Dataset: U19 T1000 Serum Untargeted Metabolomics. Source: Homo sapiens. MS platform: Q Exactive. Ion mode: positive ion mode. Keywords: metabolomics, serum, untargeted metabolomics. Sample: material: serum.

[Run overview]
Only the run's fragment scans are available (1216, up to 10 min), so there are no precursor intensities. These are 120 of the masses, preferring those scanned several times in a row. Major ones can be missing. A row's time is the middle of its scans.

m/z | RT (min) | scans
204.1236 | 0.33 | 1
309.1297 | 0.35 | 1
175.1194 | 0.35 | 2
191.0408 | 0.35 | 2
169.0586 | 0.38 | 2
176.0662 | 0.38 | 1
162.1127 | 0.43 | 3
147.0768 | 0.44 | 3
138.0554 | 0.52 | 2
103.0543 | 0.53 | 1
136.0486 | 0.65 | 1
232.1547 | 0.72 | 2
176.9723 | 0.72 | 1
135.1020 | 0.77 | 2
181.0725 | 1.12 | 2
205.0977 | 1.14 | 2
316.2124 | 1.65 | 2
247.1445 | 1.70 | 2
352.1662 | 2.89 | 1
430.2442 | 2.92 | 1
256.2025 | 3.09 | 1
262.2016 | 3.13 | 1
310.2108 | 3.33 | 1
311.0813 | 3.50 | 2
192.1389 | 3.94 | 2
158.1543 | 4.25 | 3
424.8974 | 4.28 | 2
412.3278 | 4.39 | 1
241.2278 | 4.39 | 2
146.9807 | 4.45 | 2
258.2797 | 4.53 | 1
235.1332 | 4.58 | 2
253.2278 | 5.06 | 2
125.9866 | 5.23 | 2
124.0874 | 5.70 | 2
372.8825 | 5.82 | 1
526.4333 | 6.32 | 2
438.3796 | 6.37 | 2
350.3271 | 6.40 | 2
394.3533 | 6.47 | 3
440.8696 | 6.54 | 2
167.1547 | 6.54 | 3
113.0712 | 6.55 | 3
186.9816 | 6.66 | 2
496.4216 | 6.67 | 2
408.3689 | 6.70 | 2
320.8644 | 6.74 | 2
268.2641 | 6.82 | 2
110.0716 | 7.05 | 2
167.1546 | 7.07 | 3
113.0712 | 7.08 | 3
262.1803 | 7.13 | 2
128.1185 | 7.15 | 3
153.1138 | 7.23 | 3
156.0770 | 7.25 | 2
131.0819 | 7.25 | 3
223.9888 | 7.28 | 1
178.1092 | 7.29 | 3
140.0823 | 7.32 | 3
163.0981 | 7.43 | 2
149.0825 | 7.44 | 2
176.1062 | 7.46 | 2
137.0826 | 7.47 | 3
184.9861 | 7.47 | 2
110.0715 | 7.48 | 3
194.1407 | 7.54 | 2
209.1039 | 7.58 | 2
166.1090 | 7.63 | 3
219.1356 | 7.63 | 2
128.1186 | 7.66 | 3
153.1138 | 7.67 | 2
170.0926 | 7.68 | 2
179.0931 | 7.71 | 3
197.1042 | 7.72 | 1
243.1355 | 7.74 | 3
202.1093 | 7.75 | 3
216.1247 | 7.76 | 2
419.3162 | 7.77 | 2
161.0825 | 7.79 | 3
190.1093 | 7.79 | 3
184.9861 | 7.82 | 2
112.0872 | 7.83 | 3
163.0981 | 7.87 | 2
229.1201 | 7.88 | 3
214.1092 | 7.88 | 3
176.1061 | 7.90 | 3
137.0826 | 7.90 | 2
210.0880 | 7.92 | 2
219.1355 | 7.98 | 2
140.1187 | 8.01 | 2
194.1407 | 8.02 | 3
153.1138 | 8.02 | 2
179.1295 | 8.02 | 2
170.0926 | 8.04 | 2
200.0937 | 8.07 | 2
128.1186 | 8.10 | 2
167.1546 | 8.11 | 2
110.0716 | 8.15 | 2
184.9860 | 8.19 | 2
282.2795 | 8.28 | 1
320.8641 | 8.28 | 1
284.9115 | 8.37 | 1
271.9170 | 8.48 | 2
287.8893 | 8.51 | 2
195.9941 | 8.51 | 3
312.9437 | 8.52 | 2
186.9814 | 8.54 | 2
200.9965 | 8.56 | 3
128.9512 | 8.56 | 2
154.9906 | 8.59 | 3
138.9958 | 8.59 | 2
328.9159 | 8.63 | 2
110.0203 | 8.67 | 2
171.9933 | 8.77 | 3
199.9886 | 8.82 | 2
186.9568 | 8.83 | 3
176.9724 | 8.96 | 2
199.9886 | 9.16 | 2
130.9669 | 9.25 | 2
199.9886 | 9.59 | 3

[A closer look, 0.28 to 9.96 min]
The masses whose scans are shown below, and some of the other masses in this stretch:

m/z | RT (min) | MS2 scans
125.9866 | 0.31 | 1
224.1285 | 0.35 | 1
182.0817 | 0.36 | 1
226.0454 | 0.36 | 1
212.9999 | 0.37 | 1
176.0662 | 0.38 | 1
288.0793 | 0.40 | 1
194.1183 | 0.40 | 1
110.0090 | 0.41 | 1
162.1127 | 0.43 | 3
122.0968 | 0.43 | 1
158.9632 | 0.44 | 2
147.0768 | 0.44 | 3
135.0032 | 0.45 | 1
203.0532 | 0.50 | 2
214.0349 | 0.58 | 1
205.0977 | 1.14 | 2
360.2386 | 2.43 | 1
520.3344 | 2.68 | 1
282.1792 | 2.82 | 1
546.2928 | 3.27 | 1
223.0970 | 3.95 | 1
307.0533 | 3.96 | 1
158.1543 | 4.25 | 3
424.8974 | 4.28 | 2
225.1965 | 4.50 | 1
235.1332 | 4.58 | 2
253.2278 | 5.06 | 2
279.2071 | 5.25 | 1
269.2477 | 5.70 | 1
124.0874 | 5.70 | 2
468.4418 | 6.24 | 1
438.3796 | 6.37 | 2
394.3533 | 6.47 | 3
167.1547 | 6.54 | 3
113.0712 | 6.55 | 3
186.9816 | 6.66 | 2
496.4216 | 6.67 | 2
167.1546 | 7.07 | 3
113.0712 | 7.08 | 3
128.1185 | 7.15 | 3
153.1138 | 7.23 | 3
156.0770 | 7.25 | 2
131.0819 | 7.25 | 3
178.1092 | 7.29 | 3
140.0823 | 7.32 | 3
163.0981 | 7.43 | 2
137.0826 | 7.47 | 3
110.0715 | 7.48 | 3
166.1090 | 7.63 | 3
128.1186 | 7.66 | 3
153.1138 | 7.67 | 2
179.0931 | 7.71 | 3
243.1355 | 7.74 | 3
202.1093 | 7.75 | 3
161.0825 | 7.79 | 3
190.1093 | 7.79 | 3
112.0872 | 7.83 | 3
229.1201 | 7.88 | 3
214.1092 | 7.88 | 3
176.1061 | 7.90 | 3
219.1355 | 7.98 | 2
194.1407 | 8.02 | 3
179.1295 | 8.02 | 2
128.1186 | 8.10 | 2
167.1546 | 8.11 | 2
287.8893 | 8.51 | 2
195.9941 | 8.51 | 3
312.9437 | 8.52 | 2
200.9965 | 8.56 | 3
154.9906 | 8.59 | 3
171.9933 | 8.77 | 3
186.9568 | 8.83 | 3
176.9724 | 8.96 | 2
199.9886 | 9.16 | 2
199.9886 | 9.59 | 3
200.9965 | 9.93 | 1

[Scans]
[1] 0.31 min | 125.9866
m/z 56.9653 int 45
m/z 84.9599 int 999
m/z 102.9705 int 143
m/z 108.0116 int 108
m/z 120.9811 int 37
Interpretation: Likely calcium adduct ion: CaC3H4NO2+. (p = 0.65)

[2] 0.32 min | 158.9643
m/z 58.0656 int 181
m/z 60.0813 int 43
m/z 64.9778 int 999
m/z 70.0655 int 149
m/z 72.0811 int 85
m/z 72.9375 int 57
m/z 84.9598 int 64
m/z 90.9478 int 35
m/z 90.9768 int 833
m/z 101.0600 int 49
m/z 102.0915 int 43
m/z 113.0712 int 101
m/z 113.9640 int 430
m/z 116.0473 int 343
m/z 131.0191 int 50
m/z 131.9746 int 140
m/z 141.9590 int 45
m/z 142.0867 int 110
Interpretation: Reads as salt cluster ion. This scan alone may not settle the call. (p = 0.78)

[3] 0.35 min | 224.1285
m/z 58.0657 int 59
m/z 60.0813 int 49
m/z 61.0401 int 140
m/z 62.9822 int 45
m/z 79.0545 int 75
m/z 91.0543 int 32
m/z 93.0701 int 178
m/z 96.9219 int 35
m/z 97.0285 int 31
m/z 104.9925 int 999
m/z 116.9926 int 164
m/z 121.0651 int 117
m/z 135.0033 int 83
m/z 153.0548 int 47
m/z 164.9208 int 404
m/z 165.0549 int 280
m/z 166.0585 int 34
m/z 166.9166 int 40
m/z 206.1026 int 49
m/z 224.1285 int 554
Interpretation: Tentative composition C12H18NO3+. Much of the strong signal is not assigned to this ion.

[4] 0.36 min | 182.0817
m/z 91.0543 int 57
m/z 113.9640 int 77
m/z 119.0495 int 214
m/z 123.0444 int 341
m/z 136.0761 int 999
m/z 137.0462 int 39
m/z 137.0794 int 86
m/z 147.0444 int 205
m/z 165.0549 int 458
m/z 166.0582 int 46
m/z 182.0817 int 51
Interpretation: Putatively Tyrosine (C9H11NO3, [M+H]+): NC(Cc1ccc(O)cc1)C(=O)O.
Annotated peaks:
- 91.0543 = C7H7+
- 119.0495 = C8H7O+
- 123.0444 = C7H7O2+
- 136.0761 = C8H10NO+
- 147.0444 = C9H7O2+
- 165.0549 = C9H9O3+
- 182.0817 = precursor

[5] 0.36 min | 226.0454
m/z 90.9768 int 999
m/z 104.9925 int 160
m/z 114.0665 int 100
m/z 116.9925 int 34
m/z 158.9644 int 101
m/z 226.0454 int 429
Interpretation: Comes out with scan 4, and the two masses fit one molecule, C9H11NO3, as [M+H]+ there and [M+2Na-H]+ here. From this scan alone: Reads as inorganic or metal-containing ion. (p = 0.80)

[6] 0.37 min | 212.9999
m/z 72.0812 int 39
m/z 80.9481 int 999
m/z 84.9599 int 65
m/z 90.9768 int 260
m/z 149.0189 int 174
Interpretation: Reads as inorganic or metal-containing ion. (p = 0.80)

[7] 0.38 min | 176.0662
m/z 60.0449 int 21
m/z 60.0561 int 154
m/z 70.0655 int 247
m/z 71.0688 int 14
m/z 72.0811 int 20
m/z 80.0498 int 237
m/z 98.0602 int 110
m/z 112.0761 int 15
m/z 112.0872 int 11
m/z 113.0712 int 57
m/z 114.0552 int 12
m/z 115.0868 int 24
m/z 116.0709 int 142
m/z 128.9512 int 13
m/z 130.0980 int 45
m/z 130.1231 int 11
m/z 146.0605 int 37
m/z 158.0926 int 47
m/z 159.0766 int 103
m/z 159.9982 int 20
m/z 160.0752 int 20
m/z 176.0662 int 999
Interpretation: Tentative composition C5H10N3O4+. Possibly formed in the source.

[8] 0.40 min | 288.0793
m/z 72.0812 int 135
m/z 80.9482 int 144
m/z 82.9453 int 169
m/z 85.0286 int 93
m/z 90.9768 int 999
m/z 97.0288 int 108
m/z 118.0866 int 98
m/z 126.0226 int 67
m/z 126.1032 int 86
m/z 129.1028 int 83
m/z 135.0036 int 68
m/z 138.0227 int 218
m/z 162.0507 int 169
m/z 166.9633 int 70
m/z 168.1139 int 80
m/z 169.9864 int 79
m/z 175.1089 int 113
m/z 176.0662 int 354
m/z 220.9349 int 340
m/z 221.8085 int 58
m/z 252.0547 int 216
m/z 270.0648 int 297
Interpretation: By mass alone: 97.0288 C5H5O2+, 85.0286 C4H5O2+, 72.0812 C4H10N+. Formula: undetermined. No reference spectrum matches.

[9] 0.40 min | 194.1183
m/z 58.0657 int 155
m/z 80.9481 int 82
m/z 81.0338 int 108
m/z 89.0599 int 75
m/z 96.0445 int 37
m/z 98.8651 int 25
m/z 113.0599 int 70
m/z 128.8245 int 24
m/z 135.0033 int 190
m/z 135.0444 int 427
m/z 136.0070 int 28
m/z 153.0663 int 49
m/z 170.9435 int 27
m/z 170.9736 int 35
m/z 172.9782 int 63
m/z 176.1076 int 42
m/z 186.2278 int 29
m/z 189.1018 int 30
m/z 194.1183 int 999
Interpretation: Tentative composition C11H16NO2+. (p = 0.85).
Annotated peaks:
- 58.0657 = C3H8N+
- 81.0338 = C5H5O+
- 96.0445 = C5H6NO+
- 113.0599 = C6H9O2+
- 135.0444 = C8H7O2+
- 176.1076 = C11H14NO+
- 194.1183 = precursor

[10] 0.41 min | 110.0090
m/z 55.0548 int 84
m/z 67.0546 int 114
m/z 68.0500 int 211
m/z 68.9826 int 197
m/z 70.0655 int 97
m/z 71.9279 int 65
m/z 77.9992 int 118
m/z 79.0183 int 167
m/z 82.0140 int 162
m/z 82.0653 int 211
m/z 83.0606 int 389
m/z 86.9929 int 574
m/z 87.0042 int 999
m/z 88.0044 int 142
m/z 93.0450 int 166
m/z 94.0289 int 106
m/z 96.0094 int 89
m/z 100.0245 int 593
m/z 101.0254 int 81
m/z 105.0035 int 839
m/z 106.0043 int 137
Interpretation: Likely magnesium adduct ion: MgC3H4NO2+. (p = 0.79)

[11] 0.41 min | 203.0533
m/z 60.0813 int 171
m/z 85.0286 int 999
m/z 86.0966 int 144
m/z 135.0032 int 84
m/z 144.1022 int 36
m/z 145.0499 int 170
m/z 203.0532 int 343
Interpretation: By mass alone: 85.0286 C4H5O2+. Possible markers: 85.0286 (the acylcarnitine marker). Formula: undetermined. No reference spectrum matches.

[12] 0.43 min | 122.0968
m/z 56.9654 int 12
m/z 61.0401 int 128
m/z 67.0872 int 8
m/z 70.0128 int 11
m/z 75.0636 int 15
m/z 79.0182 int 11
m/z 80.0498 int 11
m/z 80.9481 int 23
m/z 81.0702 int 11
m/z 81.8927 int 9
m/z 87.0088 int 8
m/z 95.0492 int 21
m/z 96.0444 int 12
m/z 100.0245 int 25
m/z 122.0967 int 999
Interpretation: Ion formula C8H12N+; adduct and structure open. This scan alone may not settle the call.

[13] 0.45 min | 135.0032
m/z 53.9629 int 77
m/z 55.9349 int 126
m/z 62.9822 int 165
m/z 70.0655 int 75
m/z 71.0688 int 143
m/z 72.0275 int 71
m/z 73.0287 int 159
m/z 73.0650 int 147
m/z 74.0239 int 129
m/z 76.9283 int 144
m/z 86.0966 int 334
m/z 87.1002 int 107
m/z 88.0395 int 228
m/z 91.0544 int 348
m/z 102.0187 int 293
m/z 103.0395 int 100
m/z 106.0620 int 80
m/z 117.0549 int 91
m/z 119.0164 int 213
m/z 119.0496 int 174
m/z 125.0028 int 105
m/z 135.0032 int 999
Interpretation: Formula: undetermined. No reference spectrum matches.

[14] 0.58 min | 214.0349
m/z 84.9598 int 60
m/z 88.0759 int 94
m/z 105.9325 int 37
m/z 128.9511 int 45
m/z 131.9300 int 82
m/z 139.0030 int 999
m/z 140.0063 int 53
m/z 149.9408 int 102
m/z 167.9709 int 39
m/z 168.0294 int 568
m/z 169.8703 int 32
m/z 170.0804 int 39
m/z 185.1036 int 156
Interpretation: [M+H]+ of C8H7NO6; best candidate, uncertain: 5-((carboxymethyl)-carbamoyl)furan-2-carboxylic acid, O=C(O)CNC(=O)c1ccc(C(=O)O)o1. (p = 0.68).
Annotated peaks:
- 168.0294 = C7H6NO4+
Chance of each structure for C8H7NO6 [M+H]+:
- 5-((carboxymethyl)-carbamoyl)furan-2-carboxylic acid, O=C(O)CNC(=O)c1ccc(C(=O)O)o1 0.68
- other 0.32

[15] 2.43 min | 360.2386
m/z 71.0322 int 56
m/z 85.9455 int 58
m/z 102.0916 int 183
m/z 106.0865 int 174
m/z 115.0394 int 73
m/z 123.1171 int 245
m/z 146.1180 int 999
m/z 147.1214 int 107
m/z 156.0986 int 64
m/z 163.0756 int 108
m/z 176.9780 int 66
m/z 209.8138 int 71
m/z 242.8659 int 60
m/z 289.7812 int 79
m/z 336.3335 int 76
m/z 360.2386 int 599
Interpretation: Likely formula C18H33NO6 ([M+H]+, ion C18H34NO6+). This scan alone may not settle the call. (p = 0.92).
Annotated peaks:
- 102.0916 = C5H12NO+
- 106.0865 = C4H12NO2+
- 115.0394 = C5H7O3+
- 123.1171 = C9H15+
- 146.1180 = C7H16NO2+
- 163.0756 = C10H11O2+
- 360.2386 = precursor

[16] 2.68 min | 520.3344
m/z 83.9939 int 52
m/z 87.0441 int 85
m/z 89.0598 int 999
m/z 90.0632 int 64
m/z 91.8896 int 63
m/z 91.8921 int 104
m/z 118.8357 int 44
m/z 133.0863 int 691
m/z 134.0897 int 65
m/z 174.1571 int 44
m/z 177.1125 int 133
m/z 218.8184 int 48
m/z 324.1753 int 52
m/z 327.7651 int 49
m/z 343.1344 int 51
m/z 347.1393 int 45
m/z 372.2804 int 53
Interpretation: [M+NH4]+ of C22H46O12; best candidate, uncertain: undecaethylene glycol, OCCOCCOCCOCCOCCOCCOCCOCCOCCOCCOCCO. This scan alone may not settle the call. (p = 0.60).
Annotated peaks:
- 87.0441 = C4H7O2+
- 89.0598 = C4H9O2+
- 133.0863 = C6H13O3+
- 177.1125 = C8H17O4+
Chance of each structure for C22H46O12 [M+NH4]+:
- undecaethylene glycol, OCCOCCOCCOCCOCCOCCOCCOCCOCCOCCOCCO 0.60
- other 0.40

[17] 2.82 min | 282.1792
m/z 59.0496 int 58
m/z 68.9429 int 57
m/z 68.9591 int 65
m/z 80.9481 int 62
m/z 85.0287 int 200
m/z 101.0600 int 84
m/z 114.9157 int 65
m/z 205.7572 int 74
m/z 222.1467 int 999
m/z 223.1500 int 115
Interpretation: By mass alone: 101.0600 C5H9O2+, 85.0287 C4H5O2+, 59.0496 C3H7O+. Formula: undetermined. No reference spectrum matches.

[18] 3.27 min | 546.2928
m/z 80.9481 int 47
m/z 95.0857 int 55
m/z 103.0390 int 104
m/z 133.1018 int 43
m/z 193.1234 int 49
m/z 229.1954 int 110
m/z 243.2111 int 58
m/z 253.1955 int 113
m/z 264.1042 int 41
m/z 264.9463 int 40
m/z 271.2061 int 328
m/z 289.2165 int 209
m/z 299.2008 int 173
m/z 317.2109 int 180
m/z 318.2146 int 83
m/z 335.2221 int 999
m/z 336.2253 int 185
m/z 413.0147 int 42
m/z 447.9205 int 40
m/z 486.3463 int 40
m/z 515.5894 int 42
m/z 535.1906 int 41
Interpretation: Likely formula C26H40O11 ([M+NH4]+, ion C26H44NO11+). (p = 0.81).
Annotated peaks:
- 95.0857 = C7H11+
- 103.0390 = C4H7O3+
- 133.1018 = C10H13+
- 193.1234 = C12H17O2+
- 229.1954 = C17H25+
- 243.2111 = C18H27+
- 253.1955 = C19H25+
- 271.2061 = C19H27O+
- 289.2165 = C19H29O2+
- 299.2008 = C20H27O2+
- 317.2109 = C20H29O3+
- 335.2221 = C20H31O4+

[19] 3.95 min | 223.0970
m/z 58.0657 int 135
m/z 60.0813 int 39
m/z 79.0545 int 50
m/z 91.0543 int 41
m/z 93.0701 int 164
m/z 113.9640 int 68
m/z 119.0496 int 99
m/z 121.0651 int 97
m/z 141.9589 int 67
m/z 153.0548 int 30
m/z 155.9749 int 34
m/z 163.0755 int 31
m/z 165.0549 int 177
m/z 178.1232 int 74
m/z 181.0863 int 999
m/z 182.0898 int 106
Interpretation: Ion formula C12H15O4+; adduct and structure open. (p = 1.00).
Annotated peaks:
- 79.0545 = C6H7+
- 91.0543 = C7H7+
- 93.0701 = C7H9+
- 119.0496 = C8H7O+
- 121.0651 = C8H9O+
- 165.0549 = C9H9O3+
- 181.0863 = C10H13O3+

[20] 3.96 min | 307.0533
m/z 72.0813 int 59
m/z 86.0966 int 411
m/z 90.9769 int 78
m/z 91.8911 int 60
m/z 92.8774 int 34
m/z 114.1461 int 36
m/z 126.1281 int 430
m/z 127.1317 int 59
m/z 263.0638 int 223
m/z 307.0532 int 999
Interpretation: Precursor loses CO2 to 263.0638. By mass alone: 86.0966 C5H12N+, 72.0813 C4H10N+. Possible markers: 86.0966 (leucine or isoleucine immonium). Formula: undetermined. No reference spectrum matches.

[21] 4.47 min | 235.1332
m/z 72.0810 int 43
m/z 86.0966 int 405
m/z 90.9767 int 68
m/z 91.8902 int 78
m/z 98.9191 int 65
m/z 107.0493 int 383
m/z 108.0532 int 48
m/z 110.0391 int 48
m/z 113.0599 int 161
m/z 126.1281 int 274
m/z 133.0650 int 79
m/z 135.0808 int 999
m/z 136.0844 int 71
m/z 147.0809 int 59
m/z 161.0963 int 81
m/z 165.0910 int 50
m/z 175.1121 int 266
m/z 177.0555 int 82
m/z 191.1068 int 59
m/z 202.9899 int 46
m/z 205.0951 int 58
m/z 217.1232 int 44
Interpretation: Precursor loses C2H4O2 to 175.1121. By mass alone: 135.0808 C9H11O+, 126.1281 C8H16N+, 113.0599 C6H9O2+, 107.0493 C7H7O+, 86.0966 C5H12N+. Possible markers: 86.0966 (leucine or isoleucine immonium). Formula: undetermined. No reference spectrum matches.

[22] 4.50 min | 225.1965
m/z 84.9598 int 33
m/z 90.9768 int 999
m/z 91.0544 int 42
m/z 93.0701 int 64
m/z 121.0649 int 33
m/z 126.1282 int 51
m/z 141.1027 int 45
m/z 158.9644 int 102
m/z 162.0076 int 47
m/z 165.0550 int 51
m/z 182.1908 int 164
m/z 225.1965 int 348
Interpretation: Ion formula C13H25N2O+; adduct and structure open. This scan alone may not settle the call. Much of the strong signal is not assigned to this ion.

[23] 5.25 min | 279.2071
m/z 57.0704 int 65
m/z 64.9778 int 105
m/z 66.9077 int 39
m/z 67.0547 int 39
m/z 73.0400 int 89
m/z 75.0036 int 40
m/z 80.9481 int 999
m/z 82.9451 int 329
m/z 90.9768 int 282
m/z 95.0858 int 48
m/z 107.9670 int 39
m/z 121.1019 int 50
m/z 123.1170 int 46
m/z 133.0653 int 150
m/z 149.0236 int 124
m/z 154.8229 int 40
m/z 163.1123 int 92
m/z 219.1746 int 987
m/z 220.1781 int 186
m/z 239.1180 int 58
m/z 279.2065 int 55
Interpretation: Ion formula C16H27N2O2+; adduct and structure open. This scan alone may not settle the call. Much of the strong signal is not assigned to this ion.

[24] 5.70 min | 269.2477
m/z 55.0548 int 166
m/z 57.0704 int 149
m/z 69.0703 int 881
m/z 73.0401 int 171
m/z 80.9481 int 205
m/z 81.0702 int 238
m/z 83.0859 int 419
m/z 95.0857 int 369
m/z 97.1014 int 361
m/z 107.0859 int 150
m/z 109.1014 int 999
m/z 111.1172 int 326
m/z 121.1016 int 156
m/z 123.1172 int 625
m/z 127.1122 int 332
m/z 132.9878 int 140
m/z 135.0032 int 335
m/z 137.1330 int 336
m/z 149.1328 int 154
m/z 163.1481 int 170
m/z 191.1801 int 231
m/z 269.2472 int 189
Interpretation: Likely formula C17H32O2 ([M+H]+, ion C17H33O2+). (p = 0.85).
Annotated peaks:
- 55.0548 = C4H7+
- 57.0704 = C4H9+
- 69.0703 = C5H9+
- 81.0702 = C6H9+
- 83.0859 = C6H11+
- 95.0857 = C7H11+
- 97.1014 = C7H13+
- 107.0859 = C8H11+
- 109.1014 = C8H13+
- 111.1172 = C8H15+
- 121.1016 = C9H13+
- 123.1172 = C9H15+
- 127.1122 = C8H15O+
- 137.1330 = C10H17+
- 191.1801 = C14H23+
- 269.2472 = precursor
Chance of each structure for C17H32O2 [M+H]+:
- CC(O)CC1C(C)(O)CCC2C(C)(C)CCCC21C 0.16
- other 0.84

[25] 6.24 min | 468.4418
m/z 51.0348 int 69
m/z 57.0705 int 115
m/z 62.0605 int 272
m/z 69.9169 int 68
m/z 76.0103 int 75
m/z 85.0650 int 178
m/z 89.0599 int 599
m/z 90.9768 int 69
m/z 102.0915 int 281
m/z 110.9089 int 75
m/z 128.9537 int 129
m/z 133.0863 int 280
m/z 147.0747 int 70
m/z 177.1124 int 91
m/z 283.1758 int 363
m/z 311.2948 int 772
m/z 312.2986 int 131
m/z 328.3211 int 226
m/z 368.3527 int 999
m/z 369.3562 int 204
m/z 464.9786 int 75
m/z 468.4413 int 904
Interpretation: Tentatively CCCCCCCCCCCCCCCCCC(=O)OCCN1C(C)(C)CC(O)CC1(C)C or a related isomer (C29H57NO3, [M+H]+). (p = 0.51).
Annotated peaks:
- 57.0705 = C4H9+
- 62.0605 = C2H8NO+
- 85.0650 = C5H9O+
- 102.0915 = C5H12NO+
- 311.2948 = C20H39O2+
- 328.3211 = C20H42NO2+
- 368.3527 = C23H46NO2+
- 468.4413 = precursor
Chance of each structure for C29H57NO3 [M+H]+:
- CCCCCCCCCCCCCCCCCC(=O)OCCN1C(C)(C)CC(O)CC1(C)C 0.39
- other 0.61

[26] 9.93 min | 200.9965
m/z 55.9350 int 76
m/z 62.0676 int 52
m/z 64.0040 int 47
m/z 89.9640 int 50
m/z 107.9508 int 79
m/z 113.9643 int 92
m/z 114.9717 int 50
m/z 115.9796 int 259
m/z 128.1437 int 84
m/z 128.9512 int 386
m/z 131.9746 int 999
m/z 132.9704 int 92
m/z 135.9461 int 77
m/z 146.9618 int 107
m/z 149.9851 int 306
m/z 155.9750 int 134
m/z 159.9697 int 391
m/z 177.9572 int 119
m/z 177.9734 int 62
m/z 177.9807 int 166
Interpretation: Reads as inorganic or metal-containing ion. (p = 0.80)

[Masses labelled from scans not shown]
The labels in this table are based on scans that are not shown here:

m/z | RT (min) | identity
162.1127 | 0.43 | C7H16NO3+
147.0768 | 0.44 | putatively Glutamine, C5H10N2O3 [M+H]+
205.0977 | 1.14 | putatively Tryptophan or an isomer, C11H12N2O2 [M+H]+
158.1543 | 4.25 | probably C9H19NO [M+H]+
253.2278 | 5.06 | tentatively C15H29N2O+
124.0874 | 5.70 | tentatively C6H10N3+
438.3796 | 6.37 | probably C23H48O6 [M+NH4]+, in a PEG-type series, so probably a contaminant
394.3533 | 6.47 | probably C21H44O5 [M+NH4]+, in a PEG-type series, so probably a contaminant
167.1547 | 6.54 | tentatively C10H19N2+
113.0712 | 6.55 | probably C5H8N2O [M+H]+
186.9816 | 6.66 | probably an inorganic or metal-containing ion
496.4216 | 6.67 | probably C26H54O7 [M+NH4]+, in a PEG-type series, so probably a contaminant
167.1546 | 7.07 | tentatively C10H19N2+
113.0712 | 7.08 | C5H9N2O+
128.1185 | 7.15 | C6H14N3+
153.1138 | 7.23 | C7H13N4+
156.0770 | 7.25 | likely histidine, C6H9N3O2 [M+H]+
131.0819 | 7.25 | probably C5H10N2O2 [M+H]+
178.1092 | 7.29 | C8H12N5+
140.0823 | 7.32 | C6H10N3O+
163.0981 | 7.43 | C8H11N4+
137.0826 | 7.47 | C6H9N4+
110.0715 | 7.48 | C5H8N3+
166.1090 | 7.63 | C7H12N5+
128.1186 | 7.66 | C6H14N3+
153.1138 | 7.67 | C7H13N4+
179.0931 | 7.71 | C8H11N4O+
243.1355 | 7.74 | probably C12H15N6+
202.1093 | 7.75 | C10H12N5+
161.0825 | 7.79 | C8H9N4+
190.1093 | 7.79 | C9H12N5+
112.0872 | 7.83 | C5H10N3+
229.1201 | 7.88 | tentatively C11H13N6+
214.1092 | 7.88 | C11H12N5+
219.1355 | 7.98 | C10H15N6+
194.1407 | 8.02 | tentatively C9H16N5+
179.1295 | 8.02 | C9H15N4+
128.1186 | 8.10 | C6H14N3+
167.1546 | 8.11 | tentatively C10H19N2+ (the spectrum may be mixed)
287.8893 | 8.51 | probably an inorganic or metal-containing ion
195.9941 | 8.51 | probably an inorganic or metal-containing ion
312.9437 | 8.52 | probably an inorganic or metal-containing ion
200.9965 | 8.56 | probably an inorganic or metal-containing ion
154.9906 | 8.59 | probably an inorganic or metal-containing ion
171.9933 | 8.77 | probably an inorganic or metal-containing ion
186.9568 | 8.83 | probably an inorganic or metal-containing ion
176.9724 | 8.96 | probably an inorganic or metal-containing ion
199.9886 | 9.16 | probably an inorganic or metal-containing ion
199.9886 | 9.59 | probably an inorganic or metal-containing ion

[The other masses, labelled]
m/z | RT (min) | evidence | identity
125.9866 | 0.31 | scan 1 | probably a calcium adduct ion
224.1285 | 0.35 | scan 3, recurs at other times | tentatively C12H18NO3+ (the spectrum may be mixed) (perhaps background, or a peak's tail)
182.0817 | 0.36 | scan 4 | putatively Tyrosine, C9H11NO3 [M+H]+
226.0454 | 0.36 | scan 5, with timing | probably [M+2Na-H]+ of the molecule that gives 182.0817 (putatively Tyrosine)
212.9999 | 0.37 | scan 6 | probably an inorganic or metal-containing ion
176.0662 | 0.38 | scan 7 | tentatively C5H10N3O4+
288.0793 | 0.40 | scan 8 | unlabelled
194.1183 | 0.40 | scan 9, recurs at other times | tentatively C11H16NO2+ (perhaps background, or a peak's tail)
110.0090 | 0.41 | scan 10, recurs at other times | probably a magnesium adduct ion (perhaps background, or a peak's tail)
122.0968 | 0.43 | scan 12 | probably C8H12N+
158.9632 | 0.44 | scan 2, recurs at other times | probably a salt cluster ion (perhaps background, or a peak's tail)
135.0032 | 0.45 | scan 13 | unlabelled
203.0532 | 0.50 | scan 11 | unlabelled
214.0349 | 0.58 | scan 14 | tentatively 5-((carboxymethyl)-carbamoyl)furan-2-carboxylic acid, C8H7NO6 [M+H]+
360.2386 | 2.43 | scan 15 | probably C18H33NO6 [M+H]+
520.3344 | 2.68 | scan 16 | tentatively undecaethylene glycol, C22H46O12 [M+NH4]+, usually a lab contaminant
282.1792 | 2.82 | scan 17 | unlabelled
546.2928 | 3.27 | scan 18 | probably C26H40O11 [M+NH4]+
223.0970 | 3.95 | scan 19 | C12H15O4+
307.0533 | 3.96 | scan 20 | unlabelled
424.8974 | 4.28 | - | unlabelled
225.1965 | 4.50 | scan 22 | probably C13H25N2O+ (the spectrum may be mixed)
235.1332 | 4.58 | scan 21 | unlabelled
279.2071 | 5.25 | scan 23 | probably C16H27N2O2+ (the spectrum may be mixed)
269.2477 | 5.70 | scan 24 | probably C17H32O2 [M+H]+
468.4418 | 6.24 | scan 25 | tentatively CCCCCCCCCCCCCCCCCC(=O)OCCN1C(C)(C)CC(O)CC1(C)C or an isomer, C29H57NO3 [M+H]+, usually a lab contaminant
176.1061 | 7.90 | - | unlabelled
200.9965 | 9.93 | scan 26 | probably an inorganic or metal-containing ion

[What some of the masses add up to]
- At 0.36 min, 2 masses probably come from one molecule, putatively Tyrosine (C9H11NO3): 182.0817 [M+H]+ and 226.0454 [M+2Na-H]+.